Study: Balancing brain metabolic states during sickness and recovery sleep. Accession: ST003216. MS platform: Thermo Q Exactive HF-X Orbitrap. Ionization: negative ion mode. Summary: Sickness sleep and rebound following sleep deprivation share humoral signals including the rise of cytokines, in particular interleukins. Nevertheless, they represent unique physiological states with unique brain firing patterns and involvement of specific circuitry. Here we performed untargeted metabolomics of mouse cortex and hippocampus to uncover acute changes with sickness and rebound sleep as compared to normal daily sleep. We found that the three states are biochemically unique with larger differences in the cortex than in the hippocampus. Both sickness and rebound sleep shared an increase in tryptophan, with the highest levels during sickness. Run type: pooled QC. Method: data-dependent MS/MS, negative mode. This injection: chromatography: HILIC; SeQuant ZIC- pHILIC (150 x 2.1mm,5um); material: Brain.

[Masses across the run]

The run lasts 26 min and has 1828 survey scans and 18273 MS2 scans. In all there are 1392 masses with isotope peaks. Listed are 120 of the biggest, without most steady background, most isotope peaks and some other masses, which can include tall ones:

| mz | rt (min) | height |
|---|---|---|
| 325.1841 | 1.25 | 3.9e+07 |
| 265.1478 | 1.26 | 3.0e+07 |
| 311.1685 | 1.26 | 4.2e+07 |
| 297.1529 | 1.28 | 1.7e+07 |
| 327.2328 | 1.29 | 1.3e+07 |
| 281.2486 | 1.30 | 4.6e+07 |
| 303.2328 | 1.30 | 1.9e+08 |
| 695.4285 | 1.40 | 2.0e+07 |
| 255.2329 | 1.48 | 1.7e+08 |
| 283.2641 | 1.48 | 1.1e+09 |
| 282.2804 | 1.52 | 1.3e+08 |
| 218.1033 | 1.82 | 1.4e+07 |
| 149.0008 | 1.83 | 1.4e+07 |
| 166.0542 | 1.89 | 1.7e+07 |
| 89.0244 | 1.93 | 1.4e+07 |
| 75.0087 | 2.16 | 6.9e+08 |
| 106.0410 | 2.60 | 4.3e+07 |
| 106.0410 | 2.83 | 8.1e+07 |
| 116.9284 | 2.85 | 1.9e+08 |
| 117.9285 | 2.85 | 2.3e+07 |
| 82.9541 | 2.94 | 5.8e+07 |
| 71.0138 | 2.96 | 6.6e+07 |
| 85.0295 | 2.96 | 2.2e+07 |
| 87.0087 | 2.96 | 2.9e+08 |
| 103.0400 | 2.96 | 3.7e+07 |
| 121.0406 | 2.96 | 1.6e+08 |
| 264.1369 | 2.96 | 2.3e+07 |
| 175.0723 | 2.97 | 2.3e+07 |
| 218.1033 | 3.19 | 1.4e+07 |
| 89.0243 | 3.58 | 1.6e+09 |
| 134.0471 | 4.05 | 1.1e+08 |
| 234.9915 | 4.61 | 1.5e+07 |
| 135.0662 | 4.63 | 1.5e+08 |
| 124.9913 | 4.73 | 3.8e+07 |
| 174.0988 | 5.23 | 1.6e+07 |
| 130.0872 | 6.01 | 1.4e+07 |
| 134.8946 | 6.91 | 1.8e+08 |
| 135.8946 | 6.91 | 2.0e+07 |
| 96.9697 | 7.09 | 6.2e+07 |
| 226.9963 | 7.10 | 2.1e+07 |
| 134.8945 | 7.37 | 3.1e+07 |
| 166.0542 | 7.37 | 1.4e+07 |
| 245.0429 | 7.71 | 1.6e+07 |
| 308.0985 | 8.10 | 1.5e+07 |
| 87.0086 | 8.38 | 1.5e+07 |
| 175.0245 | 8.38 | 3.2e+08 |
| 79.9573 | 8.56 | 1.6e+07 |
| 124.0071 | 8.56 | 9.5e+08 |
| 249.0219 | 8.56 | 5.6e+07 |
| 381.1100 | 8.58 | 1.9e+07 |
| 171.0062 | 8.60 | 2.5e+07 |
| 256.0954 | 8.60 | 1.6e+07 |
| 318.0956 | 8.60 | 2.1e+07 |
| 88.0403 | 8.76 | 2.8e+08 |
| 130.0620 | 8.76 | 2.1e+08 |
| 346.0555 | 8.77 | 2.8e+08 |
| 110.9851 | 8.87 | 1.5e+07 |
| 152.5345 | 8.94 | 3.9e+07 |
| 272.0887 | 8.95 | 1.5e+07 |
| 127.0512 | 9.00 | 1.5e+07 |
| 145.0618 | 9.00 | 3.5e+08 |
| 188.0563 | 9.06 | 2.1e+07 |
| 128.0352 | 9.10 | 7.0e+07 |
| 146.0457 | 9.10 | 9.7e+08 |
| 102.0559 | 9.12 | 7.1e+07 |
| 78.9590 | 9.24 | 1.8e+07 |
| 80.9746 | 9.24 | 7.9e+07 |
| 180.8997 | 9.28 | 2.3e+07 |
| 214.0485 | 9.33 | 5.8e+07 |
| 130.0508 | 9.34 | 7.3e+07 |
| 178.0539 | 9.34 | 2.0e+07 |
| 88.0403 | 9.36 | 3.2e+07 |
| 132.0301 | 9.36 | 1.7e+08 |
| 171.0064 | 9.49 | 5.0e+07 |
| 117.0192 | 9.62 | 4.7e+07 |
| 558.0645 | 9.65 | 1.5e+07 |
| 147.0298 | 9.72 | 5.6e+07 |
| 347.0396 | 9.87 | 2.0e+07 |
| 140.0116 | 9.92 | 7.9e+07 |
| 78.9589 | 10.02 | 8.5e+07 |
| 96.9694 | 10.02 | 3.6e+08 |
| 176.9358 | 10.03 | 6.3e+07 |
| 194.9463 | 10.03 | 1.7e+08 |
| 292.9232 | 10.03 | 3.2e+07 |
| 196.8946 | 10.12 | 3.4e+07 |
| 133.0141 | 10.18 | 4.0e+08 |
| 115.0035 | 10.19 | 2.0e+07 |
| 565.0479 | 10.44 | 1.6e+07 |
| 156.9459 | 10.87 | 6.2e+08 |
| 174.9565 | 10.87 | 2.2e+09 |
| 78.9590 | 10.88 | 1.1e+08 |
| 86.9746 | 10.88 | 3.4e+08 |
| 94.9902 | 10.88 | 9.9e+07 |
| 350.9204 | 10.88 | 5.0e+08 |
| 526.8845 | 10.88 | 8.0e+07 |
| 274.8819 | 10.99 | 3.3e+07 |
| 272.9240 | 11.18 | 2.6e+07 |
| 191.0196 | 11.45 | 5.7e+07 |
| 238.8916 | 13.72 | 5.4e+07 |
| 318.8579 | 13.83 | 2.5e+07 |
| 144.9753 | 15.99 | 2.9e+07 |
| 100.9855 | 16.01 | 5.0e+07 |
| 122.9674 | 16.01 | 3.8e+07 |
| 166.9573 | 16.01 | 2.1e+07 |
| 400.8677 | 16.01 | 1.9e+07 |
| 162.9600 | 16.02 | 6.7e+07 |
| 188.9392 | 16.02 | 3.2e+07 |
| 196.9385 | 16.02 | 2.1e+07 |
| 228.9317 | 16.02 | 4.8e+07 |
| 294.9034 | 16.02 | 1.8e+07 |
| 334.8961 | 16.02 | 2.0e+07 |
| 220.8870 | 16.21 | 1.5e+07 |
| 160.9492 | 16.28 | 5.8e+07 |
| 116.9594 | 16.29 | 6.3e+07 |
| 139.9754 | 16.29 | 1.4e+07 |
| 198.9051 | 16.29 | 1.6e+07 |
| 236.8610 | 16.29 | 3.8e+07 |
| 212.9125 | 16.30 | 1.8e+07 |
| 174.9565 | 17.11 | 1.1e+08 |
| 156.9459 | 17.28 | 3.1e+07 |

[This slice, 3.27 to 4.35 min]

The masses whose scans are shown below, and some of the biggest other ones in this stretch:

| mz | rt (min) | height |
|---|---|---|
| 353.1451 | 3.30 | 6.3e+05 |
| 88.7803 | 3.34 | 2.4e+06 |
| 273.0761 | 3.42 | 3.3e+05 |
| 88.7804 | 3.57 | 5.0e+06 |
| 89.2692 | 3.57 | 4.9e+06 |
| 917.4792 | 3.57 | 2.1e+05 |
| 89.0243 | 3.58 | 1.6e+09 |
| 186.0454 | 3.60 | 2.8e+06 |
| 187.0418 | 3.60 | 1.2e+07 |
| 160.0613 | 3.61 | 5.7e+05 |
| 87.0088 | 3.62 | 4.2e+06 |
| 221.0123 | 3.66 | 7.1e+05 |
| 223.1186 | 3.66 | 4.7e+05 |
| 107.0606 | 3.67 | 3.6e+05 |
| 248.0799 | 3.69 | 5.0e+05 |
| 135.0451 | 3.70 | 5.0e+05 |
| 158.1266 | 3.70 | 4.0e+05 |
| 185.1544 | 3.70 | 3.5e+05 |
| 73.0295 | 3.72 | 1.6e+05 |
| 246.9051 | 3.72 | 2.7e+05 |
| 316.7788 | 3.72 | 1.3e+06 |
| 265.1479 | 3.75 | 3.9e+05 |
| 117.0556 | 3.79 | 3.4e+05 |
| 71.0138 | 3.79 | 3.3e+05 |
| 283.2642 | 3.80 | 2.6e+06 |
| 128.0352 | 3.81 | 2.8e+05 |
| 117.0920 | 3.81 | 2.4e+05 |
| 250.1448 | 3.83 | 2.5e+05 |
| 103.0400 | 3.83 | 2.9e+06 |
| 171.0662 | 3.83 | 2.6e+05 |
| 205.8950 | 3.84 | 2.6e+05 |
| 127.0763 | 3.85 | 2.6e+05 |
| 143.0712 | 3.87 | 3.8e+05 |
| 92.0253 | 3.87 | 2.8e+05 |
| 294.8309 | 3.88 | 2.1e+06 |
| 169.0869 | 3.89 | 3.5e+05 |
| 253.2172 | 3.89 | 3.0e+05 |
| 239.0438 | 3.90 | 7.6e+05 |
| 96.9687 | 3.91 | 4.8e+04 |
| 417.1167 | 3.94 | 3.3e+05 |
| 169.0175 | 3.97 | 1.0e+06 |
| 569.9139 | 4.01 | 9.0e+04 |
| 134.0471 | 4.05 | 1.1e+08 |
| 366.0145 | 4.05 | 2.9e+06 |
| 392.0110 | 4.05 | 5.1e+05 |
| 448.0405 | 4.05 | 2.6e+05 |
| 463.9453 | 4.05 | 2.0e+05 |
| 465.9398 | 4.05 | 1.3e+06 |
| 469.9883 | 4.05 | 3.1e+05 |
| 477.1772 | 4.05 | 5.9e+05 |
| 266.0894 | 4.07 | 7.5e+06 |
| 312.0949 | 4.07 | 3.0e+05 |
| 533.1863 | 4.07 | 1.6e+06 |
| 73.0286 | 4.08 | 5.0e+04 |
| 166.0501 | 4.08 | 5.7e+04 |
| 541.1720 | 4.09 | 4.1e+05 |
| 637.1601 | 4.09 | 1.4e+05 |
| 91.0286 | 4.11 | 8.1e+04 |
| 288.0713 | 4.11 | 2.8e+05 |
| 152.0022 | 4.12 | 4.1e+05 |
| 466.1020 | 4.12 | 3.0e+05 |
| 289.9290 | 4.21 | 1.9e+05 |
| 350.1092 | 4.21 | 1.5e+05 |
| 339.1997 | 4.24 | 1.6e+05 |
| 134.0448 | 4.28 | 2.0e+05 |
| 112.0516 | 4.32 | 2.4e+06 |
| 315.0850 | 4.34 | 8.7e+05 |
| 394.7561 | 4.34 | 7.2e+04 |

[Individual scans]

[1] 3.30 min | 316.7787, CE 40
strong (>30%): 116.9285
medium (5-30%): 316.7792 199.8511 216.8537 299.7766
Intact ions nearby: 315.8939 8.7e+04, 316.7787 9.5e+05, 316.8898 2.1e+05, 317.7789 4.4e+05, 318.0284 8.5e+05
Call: Likely inorganic or metal-containing ion. Confidence 0.80.

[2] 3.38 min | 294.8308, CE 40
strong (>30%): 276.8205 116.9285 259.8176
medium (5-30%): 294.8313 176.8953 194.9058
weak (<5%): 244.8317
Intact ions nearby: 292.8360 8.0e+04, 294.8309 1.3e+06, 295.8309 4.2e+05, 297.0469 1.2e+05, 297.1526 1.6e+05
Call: Likely inorganic or metal-containing ion. Confidence 0.80.

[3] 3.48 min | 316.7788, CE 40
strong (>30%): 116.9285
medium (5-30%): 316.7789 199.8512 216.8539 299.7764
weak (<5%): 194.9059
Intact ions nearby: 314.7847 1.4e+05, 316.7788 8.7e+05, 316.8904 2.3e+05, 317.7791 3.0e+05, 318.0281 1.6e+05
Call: Likely inorganic or metal-containing ion. Confidence 0.80.

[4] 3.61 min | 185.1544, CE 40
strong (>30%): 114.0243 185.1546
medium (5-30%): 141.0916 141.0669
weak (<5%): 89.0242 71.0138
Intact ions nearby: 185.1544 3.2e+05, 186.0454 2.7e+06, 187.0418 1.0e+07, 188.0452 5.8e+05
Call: Composition C11H21O2-; not identified further. Some main peaks are unassigned, so the spectrum may be mixed.

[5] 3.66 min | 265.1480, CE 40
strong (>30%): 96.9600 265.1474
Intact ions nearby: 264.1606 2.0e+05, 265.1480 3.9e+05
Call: Likely formula C12H26O4S ([M-H]-, ion C12H25O4S-). Confidence 0.85. Likely class: Organic sulfuric acids and derivatives.
Peak formulas, by exact mass: m/z 96.9600 HO4S-; m/z 265.1474 precursor

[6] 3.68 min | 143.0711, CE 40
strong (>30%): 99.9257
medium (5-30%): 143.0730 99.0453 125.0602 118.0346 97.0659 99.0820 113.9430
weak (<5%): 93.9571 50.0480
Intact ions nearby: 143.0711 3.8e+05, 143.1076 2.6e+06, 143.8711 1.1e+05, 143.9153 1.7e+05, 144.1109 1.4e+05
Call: Composition C7H11O3-; not identified further. The spectrum may be mixed.

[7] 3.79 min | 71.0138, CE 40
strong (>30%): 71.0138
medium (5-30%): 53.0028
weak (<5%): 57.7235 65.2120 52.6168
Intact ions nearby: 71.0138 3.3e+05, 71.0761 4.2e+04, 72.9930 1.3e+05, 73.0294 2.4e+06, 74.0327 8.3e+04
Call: Composition C3H3O2-; not identified further. This scan alone may not settle the call.

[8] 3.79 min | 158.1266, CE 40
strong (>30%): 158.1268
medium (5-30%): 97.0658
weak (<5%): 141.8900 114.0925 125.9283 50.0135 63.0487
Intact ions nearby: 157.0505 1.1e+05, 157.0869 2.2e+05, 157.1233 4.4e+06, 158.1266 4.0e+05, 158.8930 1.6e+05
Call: Composition C9H17O2-; not identified further. The selected precursor is its M+1 isotope peak.

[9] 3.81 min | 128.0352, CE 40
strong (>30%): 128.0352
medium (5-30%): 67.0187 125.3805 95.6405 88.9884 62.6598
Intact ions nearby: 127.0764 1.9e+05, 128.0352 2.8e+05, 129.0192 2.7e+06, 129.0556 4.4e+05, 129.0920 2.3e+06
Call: Composition C5H6NO3-; not identified further. This scan alone may not settle the call.

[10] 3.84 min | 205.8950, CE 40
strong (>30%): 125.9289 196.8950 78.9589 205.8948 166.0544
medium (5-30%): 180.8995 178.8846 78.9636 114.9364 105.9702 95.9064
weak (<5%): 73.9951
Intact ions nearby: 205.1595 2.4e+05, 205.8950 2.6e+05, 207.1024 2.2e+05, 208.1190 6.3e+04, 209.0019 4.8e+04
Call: Likely inorganic or metal-containing ion. Confidence 0.80.

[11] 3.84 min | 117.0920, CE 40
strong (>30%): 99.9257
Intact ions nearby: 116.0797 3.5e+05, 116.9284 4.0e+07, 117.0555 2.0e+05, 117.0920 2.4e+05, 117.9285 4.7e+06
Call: Tentative composition C6H13O2-. The spectrum may be mixed.

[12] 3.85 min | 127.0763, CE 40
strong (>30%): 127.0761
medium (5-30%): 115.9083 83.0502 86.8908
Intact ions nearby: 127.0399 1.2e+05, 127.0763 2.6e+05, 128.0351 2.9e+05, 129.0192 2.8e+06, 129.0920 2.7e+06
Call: Likely formula C7H12O2 ([M-H]-, ion C7H11O2-).

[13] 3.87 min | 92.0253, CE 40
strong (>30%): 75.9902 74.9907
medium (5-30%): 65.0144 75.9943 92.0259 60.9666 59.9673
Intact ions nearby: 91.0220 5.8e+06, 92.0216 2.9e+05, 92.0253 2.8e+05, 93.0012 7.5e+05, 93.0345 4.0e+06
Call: Tentative composition C4H2N3-. Possibly formed in the source. Some main peaks are unassigned, so the spectrum may be mixed. The spectrum may be mixed.

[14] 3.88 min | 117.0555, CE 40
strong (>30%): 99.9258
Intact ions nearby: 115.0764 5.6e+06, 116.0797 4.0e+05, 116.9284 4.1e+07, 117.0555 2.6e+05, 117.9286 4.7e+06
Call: Tentative composition C5H9O3-. This ion alone may not settle the call. The spectrum may be mixed.

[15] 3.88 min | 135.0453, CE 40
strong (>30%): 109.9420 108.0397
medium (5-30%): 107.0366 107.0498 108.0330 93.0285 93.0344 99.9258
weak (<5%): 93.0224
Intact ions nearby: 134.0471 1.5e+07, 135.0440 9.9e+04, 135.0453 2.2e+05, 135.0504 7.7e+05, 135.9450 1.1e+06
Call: No annotation. The spectrum may be mixed.

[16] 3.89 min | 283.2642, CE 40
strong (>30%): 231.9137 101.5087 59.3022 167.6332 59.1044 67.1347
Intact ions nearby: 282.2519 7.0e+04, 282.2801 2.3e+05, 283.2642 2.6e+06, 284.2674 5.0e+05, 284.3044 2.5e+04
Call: Composition C18H35O2-; not identified further. This scan alone may not settle the call. Some main peaks are unassigned, so the spectrum may be mixed.

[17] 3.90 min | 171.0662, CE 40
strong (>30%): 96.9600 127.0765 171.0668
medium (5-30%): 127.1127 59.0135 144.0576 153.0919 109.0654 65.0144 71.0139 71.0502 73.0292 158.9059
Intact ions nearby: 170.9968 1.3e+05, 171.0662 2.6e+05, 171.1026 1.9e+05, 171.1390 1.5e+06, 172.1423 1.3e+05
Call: Composition C8H11O4-; not identified further. The spectrum may be mixed.

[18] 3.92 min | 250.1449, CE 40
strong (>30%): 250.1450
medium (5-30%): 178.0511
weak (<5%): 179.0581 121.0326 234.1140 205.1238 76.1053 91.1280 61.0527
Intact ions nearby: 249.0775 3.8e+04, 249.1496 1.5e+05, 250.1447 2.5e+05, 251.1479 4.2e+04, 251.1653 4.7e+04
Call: Likely formula C14H21NO3 ([M-H]-, ion C14H20NO3-). Confidence 0.89.
Peak formulas, by exact mass: m/z 178.0511 C9H8NO3- (loss of C5H12); m/z 179.0581 C9H9NO3-•; m/z 205.1238 C13H17O2- (loss of CH3NO); m/z 234.1140 C13H16NO3- (loss of CH4); m/z 250.1450 precursor

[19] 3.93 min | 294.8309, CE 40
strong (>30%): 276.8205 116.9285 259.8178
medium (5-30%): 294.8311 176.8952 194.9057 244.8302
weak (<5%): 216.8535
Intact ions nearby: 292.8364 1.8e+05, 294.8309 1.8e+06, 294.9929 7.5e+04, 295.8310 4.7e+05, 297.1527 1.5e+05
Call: Likely inorganic or metal-containing ion. Confidence 0.80.

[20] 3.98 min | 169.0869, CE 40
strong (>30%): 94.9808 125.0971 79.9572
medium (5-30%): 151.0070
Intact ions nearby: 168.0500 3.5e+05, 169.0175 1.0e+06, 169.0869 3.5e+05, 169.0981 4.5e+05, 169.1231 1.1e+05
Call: Composition C9H13O3-; not identified further. This scan alone may not settle the call. The spectrum may be mixed.

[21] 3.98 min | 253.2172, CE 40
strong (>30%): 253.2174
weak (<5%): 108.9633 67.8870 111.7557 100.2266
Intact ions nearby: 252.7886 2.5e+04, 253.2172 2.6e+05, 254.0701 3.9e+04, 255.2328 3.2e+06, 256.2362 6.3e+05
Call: Composition C16H29O2-; not identified further. This scan alone may not settle the call.

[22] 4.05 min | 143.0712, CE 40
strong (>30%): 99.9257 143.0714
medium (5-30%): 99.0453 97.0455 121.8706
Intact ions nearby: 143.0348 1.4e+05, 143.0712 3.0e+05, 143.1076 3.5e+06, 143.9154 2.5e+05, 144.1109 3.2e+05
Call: Composition C7H11O3-; not identified further. The spectrum may be mixed.

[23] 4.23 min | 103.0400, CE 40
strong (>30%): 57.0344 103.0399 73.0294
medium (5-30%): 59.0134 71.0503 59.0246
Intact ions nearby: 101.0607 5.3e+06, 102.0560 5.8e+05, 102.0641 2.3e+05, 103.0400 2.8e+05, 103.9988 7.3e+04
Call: Composition C4H7O3-; not identified further. Confidence 1.00.
Peak formulas, by exact mass: m/z 57.0344 C3H5O- (loss of CH2O2); m/z 59.0134 C2H3O2- (loss of C2H4O); m/z 73.0294 C3H5O2- (loss of CH2O); m/z 103.0399 precursor

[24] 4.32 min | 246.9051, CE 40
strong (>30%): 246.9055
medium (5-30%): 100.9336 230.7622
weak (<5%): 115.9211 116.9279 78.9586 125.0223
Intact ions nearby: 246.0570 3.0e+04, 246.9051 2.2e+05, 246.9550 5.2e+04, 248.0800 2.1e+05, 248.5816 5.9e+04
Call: Tentative composition C8Cl3N2O-. The selected precursor is its M+2 isotope peak.

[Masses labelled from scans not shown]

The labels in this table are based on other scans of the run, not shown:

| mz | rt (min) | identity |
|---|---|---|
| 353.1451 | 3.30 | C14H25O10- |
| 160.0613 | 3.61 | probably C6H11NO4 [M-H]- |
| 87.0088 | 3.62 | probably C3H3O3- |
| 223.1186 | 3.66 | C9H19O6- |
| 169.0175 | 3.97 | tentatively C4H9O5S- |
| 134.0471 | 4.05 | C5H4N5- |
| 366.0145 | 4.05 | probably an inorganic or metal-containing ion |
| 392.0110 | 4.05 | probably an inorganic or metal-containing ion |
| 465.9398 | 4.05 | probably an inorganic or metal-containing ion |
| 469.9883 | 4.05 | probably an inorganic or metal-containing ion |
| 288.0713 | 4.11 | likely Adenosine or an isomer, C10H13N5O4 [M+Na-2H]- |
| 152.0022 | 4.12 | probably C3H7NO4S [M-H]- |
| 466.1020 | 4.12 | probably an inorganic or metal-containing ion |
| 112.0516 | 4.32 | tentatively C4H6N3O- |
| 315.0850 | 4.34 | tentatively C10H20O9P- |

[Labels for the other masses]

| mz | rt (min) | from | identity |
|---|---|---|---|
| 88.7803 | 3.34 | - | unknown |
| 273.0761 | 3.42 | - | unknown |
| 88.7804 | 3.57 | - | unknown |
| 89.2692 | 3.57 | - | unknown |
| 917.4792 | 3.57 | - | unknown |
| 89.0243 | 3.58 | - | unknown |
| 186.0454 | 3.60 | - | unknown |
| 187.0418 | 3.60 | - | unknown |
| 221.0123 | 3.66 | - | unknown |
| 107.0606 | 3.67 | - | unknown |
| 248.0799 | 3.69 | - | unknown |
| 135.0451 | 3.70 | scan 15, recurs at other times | unknown (perhaps background, or a peak's tail) |
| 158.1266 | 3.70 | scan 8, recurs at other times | perhaps an isotope peak of C9H17O2- (perhaps background, or a peak's tail) |
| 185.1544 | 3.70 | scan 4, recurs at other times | probably C11H21O2- (the spectrum may be mixed) (perhaps background, or a peak's tail) |
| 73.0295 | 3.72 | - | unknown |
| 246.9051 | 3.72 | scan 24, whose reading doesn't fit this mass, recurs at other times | unknown (perhaps background, or a peak's tail) |
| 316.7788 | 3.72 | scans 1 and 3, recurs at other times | probably an inorganic or metal-containing ion (perhaps background, or a peak's tail) |
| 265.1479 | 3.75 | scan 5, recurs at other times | probably C12H26O4S [M-H]- (perhaps background, or a peak's tail) |
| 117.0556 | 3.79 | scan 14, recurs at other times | tentatively C5H9O3- (the spectrum may be mixed) (perhaps background, or a peak's tail) |
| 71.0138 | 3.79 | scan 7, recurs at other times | probably C3H3O2- (perhaps background, or a peak's tail) |
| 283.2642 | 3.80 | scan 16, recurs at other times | probably C18H35O2- (the spectrum may be mixed) (perhaps background, or a peak's tail) |
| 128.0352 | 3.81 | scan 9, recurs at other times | probably C5H6NO3- (perhaps background, or a peak's tail) |
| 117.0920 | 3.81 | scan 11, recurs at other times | tentatively C6H13O2- (the spectrum may be mixed) (perhaps background, or a peak's tail) |
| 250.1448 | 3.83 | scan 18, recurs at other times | probably C14H21NO3 [M-H]- (perhaps background, or a peak's tail) |
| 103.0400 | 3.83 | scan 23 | C4H7O3- |
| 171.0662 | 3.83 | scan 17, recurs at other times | probably C8H11O4- (the spectrum may be mixed) (perhaps background, or a peak's tail) |
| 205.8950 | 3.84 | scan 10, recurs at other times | probably an inorganic or metal-containing ion (perhaps background, or a peak's tail) |
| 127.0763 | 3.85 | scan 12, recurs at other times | probably C7H12O2 [M-H]- (perhaps background, or a peak's tail) |
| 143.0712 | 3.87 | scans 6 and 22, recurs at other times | probably C7H11O3- (the spectrum may be mixed) (perhaps background, or a peak's tail) |
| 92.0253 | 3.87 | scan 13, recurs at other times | tentatively C4H2N3- (the spectrum may be mixed) (perhaps background, or a peak's tail) |
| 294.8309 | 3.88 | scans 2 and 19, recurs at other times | probably an inorganic or metal-containing ion (perhaps background, or a peak's tail) |
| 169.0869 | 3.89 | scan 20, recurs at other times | probably C9H13O3- (the spectrum may be mixed) (perhaps background, or a peak's tail) |
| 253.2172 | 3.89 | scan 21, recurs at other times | probably C16H29O2- (perhaps background, or a peak's tail) |
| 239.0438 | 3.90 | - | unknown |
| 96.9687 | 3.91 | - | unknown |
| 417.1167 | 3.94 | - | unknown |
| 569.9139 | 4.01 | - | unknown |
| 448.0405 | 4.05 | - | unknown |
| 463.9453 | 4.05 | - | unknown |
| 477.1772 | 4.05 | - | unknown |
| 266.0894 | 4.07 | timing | probably [M-H]- of the molecule that gives 288.0713 (likely Adenosine or an isomer) |
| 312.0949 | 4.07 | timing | probably [M+HCOO]- of the molecule that gives 288.0713 (likely Adenosine or an isomer) |
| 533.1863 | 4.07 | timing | probably [2M-H]- of the molecule that gives 288.0713 (likely Adenosine or an isomer) |
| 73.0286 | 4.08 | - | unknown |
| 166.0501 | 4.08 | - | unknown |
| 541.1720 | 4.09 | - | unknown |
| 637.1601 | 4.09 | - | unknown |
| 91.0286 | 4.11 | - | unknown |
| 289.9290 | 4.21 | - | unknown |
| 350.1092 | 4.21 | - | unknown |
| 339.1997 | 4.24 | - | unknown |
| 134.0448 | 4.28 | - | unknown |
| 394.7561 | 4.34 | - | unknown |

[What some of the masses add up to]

- At 4.11 min, 4 masses probably come from one molecule, likely Adenosine or an isomer (C10H13N5O4): 288.0713 [M+Na-2H]-, 266.0894 [M-H]-, 312.0949 [M+HCOO]- and 533.1863 [2M-H]-.